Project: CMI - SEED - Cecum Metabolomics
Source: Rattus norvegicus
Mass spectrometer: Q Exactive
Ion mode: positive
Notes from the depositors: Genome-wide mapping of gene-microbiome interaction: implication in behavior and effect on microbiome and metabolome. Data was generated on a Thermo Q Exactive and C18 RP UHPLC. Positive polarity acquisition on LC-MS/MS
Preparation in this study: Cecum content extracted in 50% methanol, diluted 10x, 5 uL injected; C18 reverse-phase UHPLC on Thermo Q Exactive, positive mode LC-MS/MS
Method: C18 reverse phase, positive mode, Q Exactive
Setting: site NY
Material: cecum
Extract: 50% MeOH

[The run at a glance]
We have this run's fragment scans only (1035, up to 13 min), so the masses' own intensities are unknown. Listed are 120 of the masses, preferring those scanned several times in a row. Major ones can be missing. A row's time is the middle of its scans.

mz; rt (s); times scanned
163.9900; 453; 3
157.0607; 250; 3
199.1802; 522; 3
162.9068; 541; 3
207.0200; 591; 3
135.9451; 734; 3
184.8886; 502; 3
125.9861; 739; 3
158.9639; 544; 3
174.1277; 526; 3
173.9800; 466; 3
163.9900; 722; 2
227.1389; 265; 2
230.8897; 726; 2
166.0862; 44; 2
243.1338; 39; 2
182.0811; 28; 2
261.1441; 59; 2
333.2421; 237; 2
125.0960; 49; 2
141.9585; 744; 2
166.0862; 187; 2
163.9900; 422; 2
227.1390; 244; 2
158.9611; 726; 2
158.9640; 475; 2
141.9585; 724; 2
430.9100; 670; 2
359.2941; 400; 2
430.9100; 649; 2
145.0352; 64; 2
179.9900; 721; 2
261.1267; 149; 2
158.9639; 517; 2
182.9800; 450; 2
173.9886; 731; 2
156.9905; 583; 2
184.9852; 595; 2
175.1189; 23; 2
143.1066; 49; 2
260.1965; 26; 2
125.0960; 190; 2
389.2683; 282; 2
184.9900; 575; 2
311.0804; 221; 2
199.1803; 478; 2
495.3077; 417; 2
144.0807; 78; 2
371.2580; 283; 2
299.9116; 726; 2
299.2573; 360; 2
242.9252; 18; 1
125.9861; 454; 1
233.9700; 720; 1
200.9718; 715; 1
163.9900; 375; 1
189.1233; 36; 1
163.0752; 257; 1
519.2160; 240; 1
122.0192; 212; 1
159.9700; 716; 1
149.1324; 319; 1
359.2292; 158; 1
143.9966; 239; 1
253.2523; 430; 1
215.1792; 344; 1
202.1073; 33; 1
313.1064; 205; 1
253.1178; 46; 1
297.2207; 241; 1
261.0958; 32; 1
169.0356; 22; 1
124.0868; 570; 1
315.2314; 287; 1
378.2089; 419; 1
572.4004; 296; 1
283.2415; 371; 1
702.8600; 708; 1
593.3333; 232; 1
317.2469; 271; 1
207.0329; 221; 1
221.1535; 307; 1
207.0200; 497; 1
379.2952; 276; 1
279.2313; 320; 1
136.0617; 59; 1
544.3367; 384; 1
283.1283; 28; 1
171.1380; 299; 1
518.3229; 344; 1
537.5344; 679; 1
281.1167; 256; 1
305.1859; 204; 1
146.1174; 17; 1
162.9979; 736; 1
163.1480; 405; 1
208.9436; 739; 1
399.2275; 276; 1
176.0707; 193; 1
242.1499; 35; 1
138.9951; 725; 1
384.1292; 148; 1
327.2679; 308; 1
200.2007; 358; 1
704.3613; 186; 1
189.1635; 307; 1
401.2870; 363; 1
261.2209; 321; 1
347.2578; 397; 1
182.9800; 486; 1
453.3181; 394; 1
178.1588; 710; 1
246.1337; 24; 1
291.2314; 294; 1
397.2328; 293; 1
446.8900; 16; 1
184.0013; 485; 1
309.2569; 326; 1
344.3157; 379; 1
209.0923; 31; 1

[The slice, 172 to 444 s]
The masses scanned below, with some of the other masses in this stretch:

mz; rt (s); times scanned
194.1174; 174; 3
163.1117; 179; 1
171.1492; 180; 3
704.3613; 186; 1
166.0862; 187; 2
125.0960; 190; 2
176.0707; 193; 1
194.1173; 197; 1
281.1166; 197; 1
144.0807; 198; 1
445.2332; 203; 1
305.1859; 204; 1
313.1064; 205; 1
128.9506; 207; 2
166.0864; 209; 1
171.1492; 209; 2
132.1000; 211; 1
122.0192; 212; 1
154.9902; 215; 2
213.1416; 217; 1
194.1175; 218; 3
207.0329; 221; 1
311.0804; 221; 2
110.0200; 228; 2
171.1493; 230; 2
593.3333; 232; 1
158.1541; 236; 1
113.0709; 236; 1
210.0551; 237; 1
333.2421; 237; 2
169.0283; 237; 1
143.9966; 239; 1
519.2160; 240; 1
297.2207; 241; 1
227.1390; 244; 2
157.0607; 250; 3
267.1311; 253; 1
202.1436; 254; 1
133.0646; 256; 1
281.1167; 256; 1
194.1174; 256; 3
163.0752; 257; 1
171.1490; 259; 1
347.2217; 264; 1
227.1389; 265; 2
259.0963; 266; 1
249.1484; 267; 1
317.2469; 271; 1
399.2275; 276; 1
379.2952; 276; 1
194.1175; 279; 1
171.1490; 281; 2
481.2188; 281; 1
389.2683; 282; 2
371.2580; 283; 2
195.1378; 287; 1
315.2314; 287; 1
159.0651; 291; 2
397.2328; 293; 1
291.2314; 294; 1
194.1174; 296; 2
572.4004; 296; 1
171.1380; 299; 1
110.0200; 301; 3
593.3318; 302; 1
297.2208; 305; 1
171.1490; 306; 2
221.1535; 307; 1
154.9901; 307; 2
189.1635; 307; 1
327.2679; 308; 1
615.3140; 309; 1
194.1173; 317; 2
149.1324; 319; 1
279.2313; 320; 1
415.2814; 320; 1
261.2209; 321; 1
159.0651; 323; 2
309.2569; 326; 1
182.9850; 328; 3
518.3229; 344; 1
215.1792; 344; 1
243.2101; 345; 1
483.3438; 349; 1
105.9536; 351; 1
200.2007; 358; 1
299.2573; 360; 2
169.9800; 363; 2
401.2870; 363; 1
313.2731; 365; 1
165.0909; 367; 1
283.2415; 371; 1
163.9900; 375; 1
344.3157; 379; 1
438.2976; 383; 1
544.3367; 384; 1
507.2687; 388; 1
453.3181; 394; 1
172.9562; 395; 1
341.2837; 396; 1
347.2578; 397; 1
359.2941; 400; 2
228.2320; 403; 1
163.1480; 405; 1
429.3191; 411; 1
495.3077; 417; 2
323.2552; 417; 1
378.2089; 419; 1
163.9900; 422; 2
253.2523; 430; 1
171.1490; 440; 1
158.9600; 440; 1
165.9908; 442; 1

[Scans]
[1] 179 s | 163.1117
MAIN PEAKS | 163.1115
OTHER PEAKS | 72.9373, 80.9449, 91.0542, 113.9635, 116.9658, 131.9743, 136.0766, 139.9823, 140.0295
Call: The ion is C11H15O+. A better scan would help confirm this.

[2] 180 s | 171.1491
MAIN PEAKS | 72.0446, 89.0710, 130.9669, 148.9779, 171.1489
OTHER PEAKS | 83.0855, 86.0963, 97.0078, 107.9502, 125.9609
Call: Tentatively 3-Cyclohexyl-1,1-dimethylurea, CN(C)C(=O)NC1CCCCC1 (C9H18N2O, [M+H]+).
Peaks: 72.0446 C3H6NO+ (loss of C6H13N); 83.0855 C6H11+ (loss of C3H8N2O); 86.0963 C5H12N+ (loss of C4H7NO); 89.0710 C3H9N2O+ (loss of C6H10); 171.1489 C9H19N2O+ precursor
Structure candidates for C9H18N2O [M+H]+, most likely first: 3-Cyclohexyl-1,1-dimethylurea, CN(C)C(=O)NC1CCCCC1, p=0.58; none of these, p=0.42

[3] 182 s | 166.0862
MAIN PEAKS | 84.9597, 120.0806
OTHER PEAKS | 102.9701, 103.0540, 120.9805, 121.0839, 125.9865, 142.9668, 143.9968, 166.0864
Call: [M+H]+ of C9H11NO2, probably Phenylalanine, NC(Cc1ccccc1)C(=O)O. Likely class: Carboxylic acids and derivatives.
Peaks: 120.0806 C8H10N+ phenylalanine immonium; 166.0864 C9H12NO2+ precursor
Structure candidates for C9H11NO2 [M+H]+, most likely first: Phenylalanine, NC(Cc1ccccc1)C(=O)O, p=0.86; none of these, p=0.14

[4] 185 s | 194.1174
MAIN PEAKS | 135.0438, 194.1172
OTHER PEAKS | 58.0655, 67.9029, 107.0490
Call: Tentatively (4-carboxyphenyl)methyl-trimethylazanium, C[N+](C)(C)Cc1ccc(C(=O)O)cc1 (C11H16NO2, [M]+).
Peaks: 58.0655 C3H8N+ (loss of C8H8O2); 135.0438 C8H7O2+ (loss of C3H9N); 194.1172 C11H16NO2+ precursor
Structure candidates for C11H16NO2 [M]+, most likely first: (4-carboxyphenyl)methyl-trimethylazanium, C[N+](C)(C)Cc1ccc(C(=O)O)cc1, p=0.58; (3-carboxyphenyl)methyl-trimethylazanium, C[N+](C)(C)Cc1cccc(C(=O)O)c1, p=0.06; none of these, p=0.36

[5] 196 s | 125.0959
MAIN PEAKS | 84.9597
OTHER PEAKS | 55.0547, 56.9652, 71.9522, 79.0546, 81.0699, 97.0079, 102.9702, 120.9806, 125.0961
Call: Likely formula C8H12O ([M+H]+, ion C8H13O+). Much of the strong signal is not assigned to this ion.

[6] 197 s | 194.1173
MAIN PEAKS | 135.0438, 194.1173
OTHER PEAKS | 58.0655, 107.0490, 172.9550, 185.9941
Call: Tentatively (4-carboxyphenyl)methyl-trimethylazanium, C[N+](C)(C)Cc1ccc(C(=O)O)cc1 (C11H16NO2, [M]+).
Peaks: 58.0655 C3H8N+ (loss of C8H8O2); 107.0490 C7H7O+ (loss of C4H9NO); 135.0438 C8H7O2+ (loss of C3H9N); 194.1173 C11H16NO2+ precursor
Structure candidates for C11H16NO2 [M]+, most likely first: (4-carboxyphenyl)methyl-trimethylazanium, C[N+](C)(C)Cc1ccc(C(=O)O)cc1, p=0.58; (3-carboxyphenyl)methyl-trimethylazanium, C[N+](C)(C)Cc1cccc(C(=O)O)c1, p=0.06; none of these, p=0.36

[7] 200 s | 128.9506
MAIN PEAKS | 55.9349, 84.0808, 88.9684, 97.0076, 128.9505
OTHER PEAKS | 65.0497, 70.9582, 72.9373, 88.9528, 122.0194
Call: Reads as inorganic or metal-containing ion.

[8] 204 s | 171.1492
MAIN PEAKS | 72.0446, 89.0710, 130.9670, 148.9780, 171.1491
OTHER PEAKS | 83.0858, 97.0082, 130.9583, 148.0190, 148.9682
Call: Likely formula C9H18N2O ([M+H]+, ion C9H19N2O+).

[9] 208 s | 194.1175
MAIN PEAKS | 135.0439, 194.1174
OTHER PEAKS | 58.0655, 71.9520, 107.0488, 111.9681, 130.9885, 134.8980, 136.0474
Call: Tentatively (4-carboxyphenyl)methyl-trimethylazanium, C[N+](C)(C)Cc1ccc(C(=O)O)cc1 (C11H16NO2, [M]+).
Peaks: 58.0655 C3H8N+ (loss of C8H8O2); 107.0488 C7H7O+ (loss of C4H9NO); 135.0439 C8H7O2+ (loss of C3H9N); 194.1174 C11H16NO2+ precursor
Structure candidates for C11H16NO2 [M]+, most likely first: (4-carboxyphenyl)methyl-trimethylazanium, C[N+](C)(C)Cc1ccc(C(=O)O)cc1, p=0.57; (3-carboxyphenyl)methyl-trimethylazanium, C[N+](C)(C)Cc1cccc(C(=O)O)c1, p=0.06; none of these, p=0.37

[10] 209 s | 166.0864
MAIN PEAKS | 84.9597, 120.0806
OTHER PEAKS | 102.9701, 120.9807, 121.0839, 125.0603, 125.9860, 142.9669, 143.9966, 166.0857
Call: The ion is C9H12NO2+. Much of the strong signal is not assigned to this ion.

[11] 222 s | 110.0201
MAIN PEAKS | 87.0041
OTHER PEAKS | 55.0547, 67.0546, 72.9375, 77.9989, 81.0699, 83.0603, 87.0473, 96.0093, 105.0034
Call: Unassigned.

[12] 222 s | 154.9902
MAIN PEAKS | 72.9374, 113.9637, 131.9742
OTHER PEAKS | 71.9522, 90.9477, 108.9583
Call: Reads as inorganic or metal-containing ion.

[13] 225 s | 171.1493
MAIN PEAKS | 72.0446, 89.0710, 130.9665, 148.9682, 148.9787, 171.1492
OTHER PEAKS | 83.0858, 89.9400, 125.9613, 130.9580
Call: Likely formula C9H18N2O ([M+H]+, ion C9H19N2O+).

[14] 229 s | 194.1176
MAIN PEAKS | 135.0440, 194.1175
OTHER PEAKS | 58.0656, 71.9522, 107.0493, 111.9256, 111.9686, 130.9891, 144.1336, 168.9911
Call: Tentatively (4-carboxyphenyl)methyl-trimethylazanium, C[N+](C)(C)Cc1ccc(C(=O)O)cc1 (C11H16NO2, [M]+).
Peaks: 58.0656 C3H8N+ (loss of C8H8O2); 107.0493 C7H7O+ (loss of C4H9NO); 135.0440 C8H7O2+ (loss of C3H9N); 194.1175 C11H16NO2+ precursor
Structure candidates for C11H16NO2 [M]+, most likely first: (4-carboxyphenyl)methyl-trimethylazanium, C[N+](C)(C)Cc1ccc(C(=O)O)cc1, p=0.57; (3-carboxyphenyl)methyl-trimethylazanium, C[N+](C)(C)Cc1cccc(C(=O)O)c1, p=0.06; none of these, p=0.37

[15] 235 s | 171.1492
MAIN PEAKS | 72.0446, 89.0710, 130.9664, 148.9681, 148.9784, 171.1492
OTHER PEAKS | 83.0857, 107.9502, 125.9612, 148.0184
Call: Likely formula C9H18N2O ([M+H]+, ion C9H19N2O+).

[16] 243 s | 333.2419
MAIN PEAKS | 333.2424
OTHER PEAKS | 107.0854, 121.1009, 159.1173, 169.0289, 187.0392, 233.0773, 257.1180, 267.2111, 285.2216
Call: Tentative composition C21H33O3+.
Peaks: 107.0854 C8H11+; 121.1009 C9H13+; 159.1173 C12H15+ (loss of C9H18O3); 267.2111 C20H27+; 285.2216 C20H29O+ (loss of CH4O2); 333.2424 C21H33O3+ precursor
Structure candidates for C21H32O3 [M+H]+, most likely first: CC(=O)C1CCC2C3CC=C4CC(O)CCC4(CO)C3CCC12C, p=0.10; oxymetholone, CC12CC(=CO)C(=O)CC1CCC1C2CCC2(C)C1CCC2(C)O, p=0.09; Alfaxalone, CC(=O)C1CCC2C3CCC4CC(O)CCC4(C)C3C(=O)CC12C, p=0.06; none of these, p=0.75

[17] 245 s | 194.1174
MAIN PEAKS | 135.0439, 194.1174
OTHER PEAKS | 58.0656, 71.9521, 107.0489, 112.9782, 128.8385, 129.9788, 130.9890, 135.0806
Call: Tentatively (4-carboxyphenyl)methyl-trimethylazanium, C[N+](C)(C)Cc1ccc(C(=O)O)cc1 (C11H16NO2, [M]+).
Peaks: 58.0656 C3H8N+ (loss of C8H8O2); 135.0439 C8H7O2+ (loss of C3H9N); 194.1174 C11H16NO2+ precursor
Structure candidates for C11H16NO2 [M]+, most likely first: (4-carboxyphenyl)methyl-trimethylazanium, C[N+](C)(C)Cc1ccc(C(=O)O)cc1, p=0.57; (3-carboxyphenyl)methyl-trimethylazanium, C[N+](C)(C)Cc1cccc(C(=O)O)c1, p=0.06; none of these, p=0.37

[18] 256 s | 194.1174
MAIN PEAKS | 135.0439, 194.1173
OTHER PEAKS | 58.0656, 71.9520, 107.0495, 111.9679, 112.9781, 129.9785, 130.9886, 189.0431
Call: Likely formula C11H16NO2 ([M]+, ion C11H16NO2+). A better scan would help confirm this.
Peaks: 58.0656 C3H8N+ (loss of C8H8O2); 135.0439 C8H7O2+ (loss of C3H9N); 194.1173 C11H16NO2+ precursor
Structure candidates for C11H16NO2 [M]+, most likely first: (4-carboxyphenyl)methyl-trimethylazanium, C[N+](C)(C)Cc1ccc(C(=O)O)cc1, p=0.43; (3-carboxyphenyl)methyl-trimethylazanium, C[N+](C)(C)Cc1cccc(C(=O)O)c1, p=0.03; none of these, p=0.54

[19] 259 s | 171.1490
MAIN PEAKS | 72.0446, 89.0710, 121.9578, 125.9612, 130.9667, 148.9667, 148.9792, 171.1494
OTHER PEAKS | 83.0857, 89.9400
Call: Likely formula C9H18N2O ([M+H]+, ion C9H19N2O+).

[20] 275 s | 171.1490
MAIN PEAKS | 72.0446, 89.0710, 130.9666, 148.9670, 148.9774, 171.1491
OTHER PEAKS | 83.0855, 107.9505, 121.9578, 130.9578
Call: Likely formula C9H18N2O ([M+H]+, ion C9H19N2O+).

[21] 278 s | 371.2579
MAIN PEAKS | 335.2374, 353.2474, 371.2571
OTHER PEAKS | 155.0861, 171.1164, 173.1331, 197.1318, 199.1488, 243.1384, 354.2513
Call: The ion is C24H35O3+. A better scan would help confirm this.
Peaks: 155.0861 C12H11+; 171.1164 C13H15+; 173.1331 C13H17+ (loss of C11H18O3); 197.1318 C15H17+ (loss of C9H18O3); 199.1488 C15H19+ (loss of C9H16O3); 243.1384 C16H19O2+ (loss of C8H16O); 335.2374 C24H31O+ (loss of 2 H2O); 353.2474 C24H33O2+ (loss of H2O); 371.2571 C24H35O3+ precursor

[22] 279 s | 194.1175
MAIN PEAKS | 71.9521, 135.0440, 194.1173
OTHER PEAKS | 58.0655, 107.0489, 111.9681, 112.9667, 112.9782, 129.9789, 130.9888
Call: Likely formula C11H16NO2 ([M]+, ion C11H16NO2+).
Peaks: 58.0655 C3H8N+ (loss of C8H8O2); 135.0440 C8H7O2+ (loss of C3H9N); 194.1173 C11H16NO2+ precursor
Structure candidates for C11H16NO2 [M]+, most likely first: (4-carboxyphenyl)methyl-trimethylazanium, C[N+](C)(C)Cc1ccc(C(=O)O)cc1, p=0.48; (3-carboxyphenyl)methyl-trimethylazanium, C[N+](C)(C)Cc1cccc(C(=O)O)c1, p=0.03; none of these, p=0.49

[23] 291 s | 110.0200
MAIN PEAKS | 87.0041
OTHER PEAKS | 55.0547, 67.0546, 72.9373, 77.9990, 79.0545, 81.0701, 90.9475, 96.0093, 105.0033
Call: Reads as inorganic or metal-containing ion. A better scan would help confirm this.

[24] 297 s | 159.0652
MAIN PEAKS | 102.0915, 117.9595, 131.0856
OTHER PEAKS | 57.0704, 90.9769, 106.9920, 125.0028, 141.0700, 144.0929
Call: Reads as inorganic or metal-containing ion. A better scan would help confirm this.

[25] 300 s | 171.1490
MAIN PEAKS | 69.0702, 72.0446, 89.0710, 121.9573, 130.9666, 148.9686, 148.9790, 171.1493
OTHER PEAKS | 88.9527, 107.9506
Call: Likely formula C9H18N2O ([M+H]+, ion C9H19N2O+).

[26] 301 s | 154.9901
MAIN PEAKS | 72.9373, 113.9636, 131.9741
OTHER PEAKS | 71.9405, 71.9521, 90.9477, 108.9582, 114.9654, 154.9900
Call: Reads as inorganic or metal-containing ion.

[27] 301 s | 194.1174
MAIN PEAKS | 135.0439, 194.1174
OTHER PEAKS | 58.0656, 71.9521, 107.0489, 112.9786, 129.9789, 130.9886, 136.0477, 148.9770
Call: Likely formula C11H16NO2 ([M]+, ion C11H16NO2+).
Peaks: 58.0656 C3H8N+ (loss of C8H8O2); 107.0489 C7H7O+ (loss of C4H9NO); 135.0439 C8H7O2+ (loss of C3H9N); 194.1174 C11H16NO2+ precursor
Structure candidates for C11H16NO2 [M]+, most likely first: (4-carboxyphenyl)methyl-trimethylazanium, C[N+](C)(C)Cc1ccc(C(=O)O)cc1, p=0.48; (3-carboxyphenyl)methyl-trimethylazanium, C[N+](C)(C)Cc1cccc(C(=O)O)c1, p=0.03; none of these, p=0.49

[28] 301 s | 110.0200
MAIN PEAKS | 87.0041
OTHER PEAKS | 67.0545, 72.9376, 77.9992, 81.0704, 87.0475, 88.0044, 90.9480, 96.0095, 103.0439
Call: Reads as inorganic or metal-containing ion. A better scan would help confirm this.

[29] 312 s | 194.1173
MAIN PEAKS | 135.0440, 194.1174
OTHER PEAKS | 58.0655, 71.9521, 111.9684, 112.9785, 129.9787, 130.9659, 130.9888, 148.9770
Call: Likely formula C11H16NO2 ([M]+, ion C11H16NO2+).
Peaks: 58.0655 C3H8N+ (loss of C8H8O2); 135.0440 C8H7O2+ (loss of C3H9N); 194.1174 C11H16NO2+ precursor
Structure candidates for C11H16NO2 [M]+, most likely first: (4-carboxyphenyl)methyl-trimethylazanium, C[N+](C)(C)Cc1ccc(C(=O)O)cc1, p=0.48; (3-carboxyphenyl)methyl-trimethylazanium, C[N+](C)(C)Cc1cccc(C(=O)O)c1, p=0.03; none of these, p=0.49

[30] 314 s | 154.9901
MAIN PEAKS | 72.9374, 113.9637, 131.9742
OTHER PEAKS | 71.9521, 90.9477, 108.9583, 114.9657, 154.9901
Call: Reads as inorganic or metal-containing ion.

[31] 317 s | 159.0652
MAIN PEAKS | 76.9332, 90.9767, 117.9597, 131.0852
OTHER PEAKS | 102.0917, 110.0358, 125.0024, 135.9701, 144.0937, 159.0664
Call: Reads as inorganic or metal-containing ion. A better scan would help confirm this.

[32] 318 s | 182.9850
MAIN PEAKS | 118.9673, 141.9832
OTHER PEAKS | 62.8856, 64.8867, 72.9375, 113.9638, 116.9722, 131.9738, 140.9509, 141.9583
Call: Reads as inorganic or metal-containing ion.

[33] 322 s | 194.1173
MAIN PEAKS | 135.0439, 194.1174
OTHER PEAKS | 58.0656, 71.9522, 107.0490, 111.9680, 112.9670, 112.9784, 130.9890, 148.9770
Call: Likely formula C11H16NO2 ([M]+, ion C11H16NO2+).
Peaks: 58.0656 C3H8N+ (loss of C8H8O2); 107.0490 C7H7O+ (loss of C4H9NO); 135.0439 C8H7O2+ (loss of C3H9N); 194.1174 C11H16NO2+ precursor
Structure candidates for C11H16NO2 [M]+, most likely first: (4-carboxyphenyl)methyl-trimethylazanium, C[N+](C)(C)Cc1ccc(C(=O)O)cc1, p=0.48; (3-carboxyphenyl)methyl-trimethylazanium, C[N+](C)(C)Cc1cccc(C(=O)O)c1, p=0.03; none of these, p=0.49

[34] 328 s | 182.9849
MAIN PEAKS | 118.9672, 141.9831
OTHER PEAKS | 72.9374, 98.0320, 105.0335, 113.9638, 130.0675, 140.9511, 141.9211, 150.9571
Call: Reads as inorganic or metal-containing ion.

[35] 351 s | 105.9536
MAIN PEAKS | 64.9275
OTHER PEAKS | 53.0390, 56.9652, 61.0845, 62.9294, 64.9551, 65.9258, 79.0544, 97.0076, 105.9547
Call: Reads as inorganic or metal-containing ion.

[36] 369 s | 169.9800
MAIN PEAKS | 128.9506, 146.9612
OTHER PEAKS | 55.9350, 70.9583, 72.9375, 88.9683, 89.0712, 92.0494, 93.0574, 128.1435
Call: Reads as inorganic or metal-containing ion.

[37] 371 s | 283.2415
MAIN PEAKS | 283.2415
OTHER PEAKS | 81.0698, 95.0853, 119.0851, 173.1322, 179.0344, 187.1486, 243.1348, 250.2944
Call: Tentative composition C21H31+.
Peaks: 81.0698 C6H9+; 95.0853 C7H11+ (loss of C14H20); 119.0851 C9H11+ (loss of C12H20); 173.1322 C13H17+ (loss of C8H14); 187.1486 C14H19+ (loss of C7H12); 283.2415 C21H31+ precursor

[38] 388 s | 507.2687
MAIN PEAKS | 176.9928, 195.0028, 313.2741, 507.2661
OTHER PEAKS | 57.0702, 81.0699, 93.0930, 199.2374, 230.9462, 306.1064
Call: Probably LPG 16:0, C22H45O9P, as [M+Na]+.
Peaks: 57.0702 C4H9+; 81.0699 C6H9+; 176.9928 C3H7NaO5P+; 195.0028 C3H9NaO6P+; 313.2741 C19H37O3+ (loss of C3H8NaO6P); 507.2661 C22H45NaO9P+ precursor

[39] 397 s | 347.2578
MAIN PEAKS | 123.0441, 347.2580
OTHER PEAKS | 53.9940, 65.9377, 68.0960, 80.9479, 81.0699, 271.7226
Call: Tentative composition C22H35O3+.
Peaks: 81.0699 C6H9+; 123.0441 C7H7O2+; 347.2580 C22H35O3+ precursor

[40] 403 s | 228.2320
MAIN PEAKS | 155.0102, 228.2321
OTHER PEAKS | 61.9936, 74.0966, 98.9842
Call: The ion is C14H30NO+. A better scan would help confirm this.

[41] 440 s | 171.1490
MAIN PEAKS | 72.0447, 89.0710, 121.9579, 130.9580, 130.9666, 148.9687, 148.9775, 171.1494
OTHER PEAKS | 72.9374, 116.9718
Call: Likely formula C9H18N2O ([M+H]+, ion C9H19N2O+). Much of the strong signal is not assigned to this ion.

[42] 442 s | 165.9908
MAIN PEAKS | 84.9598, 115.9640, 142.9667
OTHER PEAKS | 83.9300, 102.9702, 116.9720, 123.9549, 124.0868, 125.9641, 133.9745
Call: Reads as inorganic or metal-containing ion.

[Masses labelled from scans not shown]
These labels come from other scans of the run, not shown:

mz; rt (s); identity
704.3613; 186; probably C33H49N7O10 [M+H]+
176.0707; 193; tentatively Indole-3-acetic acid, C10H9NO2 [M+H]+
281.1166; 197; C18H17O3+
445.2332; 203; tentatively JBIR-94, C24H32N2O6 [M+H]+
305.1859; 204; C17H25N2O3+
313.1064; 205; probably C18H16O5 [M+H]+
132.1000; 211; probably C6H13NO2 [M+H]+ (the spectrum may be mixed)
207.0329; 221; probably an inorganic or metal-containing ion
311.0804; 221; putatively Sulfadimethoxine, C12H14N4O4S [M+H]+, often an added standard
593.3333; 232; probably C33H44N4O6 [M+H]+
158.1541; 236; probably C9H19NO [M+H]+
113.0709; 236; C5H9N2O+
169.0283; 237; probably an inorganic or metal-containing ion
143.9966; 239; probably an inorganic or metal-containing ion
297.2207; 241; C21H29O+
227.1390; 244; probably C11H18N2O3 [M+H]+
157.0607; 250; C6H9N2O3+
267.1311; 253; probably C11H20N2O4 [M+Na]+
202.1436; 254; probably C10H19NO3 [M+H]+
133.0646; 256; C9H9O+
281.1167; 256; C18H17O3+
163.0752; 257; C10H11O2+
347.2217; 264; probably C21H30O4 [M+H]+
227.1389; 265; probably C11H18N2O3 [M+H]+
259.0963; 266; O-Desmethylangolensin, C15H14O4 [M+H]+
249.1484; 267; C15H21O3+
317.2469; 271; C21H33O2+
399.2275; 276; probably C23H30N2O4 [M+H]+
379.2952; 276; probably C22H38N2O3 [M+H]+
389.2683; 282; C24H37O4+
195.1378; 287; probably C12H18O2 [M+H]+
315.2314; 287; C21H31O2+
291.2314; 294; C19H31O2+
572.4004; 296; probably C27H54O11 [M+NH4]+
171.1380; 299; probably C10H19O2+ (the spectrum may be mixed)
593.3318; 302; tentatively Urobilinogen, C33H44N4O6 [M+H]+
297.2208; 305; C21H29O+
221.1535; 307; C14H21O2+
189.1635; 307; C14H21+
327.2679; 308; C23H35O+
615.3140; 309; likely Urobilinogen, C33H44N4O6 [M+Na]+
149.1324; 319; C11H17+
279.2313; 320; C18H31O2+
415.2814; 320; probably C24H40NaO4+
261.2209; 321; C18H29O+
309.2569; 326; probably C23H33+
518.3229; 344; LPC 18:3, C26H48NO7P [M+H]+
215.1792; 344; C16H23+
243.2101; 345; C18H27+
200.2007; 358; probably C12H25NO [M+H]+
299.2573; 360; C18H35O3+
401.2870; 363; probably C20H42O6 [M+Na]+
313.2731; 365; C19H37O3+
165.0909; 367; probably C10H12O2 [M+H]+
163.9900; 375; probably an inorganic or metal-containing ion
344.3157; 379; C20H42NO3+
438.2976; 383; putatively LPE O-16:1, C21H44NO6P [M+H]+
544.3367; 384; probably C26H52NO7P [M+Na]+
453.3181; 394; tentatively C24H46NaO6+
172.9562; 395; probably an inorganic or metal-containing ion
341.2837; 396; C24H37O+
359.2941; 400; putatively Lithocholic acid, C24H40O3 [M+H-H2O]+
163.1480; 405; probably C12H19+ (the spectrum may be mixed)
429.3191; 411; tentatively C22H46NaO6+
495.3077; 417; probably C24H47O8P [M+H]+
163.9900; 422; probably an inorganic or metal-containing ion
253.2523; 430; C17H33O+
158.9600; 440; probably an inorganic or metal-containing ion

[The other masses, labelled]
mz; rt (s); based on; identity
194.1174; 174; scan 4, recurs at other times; tentatively (4-carboxyphenyl)methyl-trimethylazanium, C11H16NO2 [M]+, usually a lab contaminant (perhaps background, or a peak's tail)
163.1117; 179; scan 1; probably C11H15O+
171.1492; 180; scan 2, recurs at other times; tentatively 3-Cyclohexyl-1,1-dimethylurea, C9H18N2O [M+H]+ (perhaps background, or a peak's tail)
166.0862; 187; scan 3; likely Phenylalanine, C9H11NO2 [M+H]+
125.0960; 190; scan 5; probably C8H12O [M+H]+ (the spectrum may be mixed)
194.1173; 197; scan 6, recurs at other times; tentatively (4-carboxyphenyl)methyl-trimethylazanium, C11H16NO2 [M]+, usually a lab contaminant (perhaps background, or a peak's tail)
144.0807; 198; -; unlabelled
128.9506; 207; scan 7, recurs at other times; probably an inorganic or metal-containing ion (perhaps background, or a peak's tail)
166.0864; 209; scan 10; probably C9H12NO2+ (the spectrum may be mixed)
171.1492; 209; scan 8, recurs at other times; probably C9H18N2O [M+H]+ (perhaps background, or a peak's tail)
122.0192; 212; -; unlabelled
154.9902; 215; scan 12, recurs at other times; probably an inorganic or metal-containing ion (perhaps background, or a peak's tail)
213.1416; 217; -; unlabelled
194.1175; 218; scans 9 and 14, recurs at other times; tentatively (4-carboxyphenyl)methyl-trimethylazanium, C11H16NO2 [M]+, usually a lab contaminant (perhaps background, or a peak's tail)
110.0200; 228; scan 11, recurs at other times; unlabelled (perhaps background, or a peak's tail)
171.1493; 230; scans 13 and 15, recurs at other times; probably C9H18N2O [M+H]+ (perhaps background, or a peak's tail)
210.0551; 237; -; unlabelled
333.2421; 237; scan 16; tentatively C21H33O3+
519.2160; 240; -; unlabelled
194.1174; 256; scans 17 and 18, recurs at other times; tentatively (4-carboxyphenyl)methyl-trimethylazanium, C11H16NO2 [M]+, usually a lab contaminant (perhaps background, or a peak's tail)
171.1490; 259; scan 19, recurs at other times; probably C9H18N2O [M+H]+ (perhaps background, or a peak's tail)
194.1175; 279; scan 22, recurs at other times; probably C11H16NO2 [M]+ (perhaps background, or a peak's tail)
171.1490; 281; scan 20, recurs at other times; probably C9H18N2O [M+H]+ (perhaps background, or a peak's tail)
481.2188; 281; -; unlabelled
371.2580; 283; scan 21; probably C24H35O3+
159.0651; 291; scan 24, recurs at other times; probably an inorganic or metal-containing ion (perhaps background, or a peak's tail)
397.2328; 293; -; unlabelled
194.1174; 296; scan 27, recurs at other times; probably C11H16NO2 [M]+ (perhaps background, or a peak's tail)
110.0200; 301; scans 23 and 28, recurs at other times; probably an inorganic or metal-containing ion (perhaps background, or a peak's tail)
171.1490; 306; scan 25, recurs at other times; probably C9H18N2O [M+H]+ (perhaps background, or a peak's tail)
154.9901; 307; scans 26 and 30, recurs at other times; probably an inorganic or metal-containing ion (perhaps background, or a peak's tail)
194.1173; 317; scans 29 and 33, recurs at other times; probably C11H16NO2 [M]+ (perhaps background, or a peak's tail)
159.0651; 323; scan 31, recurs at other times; probably an inorganic or metal-containing ion (perhaps background, or a peak's tail)
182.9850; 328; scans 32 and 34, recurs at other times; probably an inorganic or metal-containing ion (perhaps background, or a peak's tail)
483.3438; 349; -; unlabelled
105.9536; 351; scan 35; probably an inorganic or metal-containing ion
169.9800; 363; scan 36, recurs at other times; probably an inorganic or metal-containing ion (perhaps background, or a peak's tail)
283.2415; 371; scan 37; tentatively C21H31+
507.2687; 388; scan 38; likely LPG 16:0, C22H45O9P [M+Na]+
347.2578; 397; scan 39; tentatively C22H35O3+
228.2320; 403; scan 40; probably C14H30NO+
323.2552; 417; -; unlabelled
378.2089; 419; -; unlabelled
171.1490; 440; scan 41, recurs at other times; probably C9H18N2O [M+H]+ (the spectrum may be mixed) (perhaps background, or a peak's tail)
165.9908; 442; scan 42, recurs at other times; probably an inorganic or metal-containing ion (perhaps background, or a peak's tail)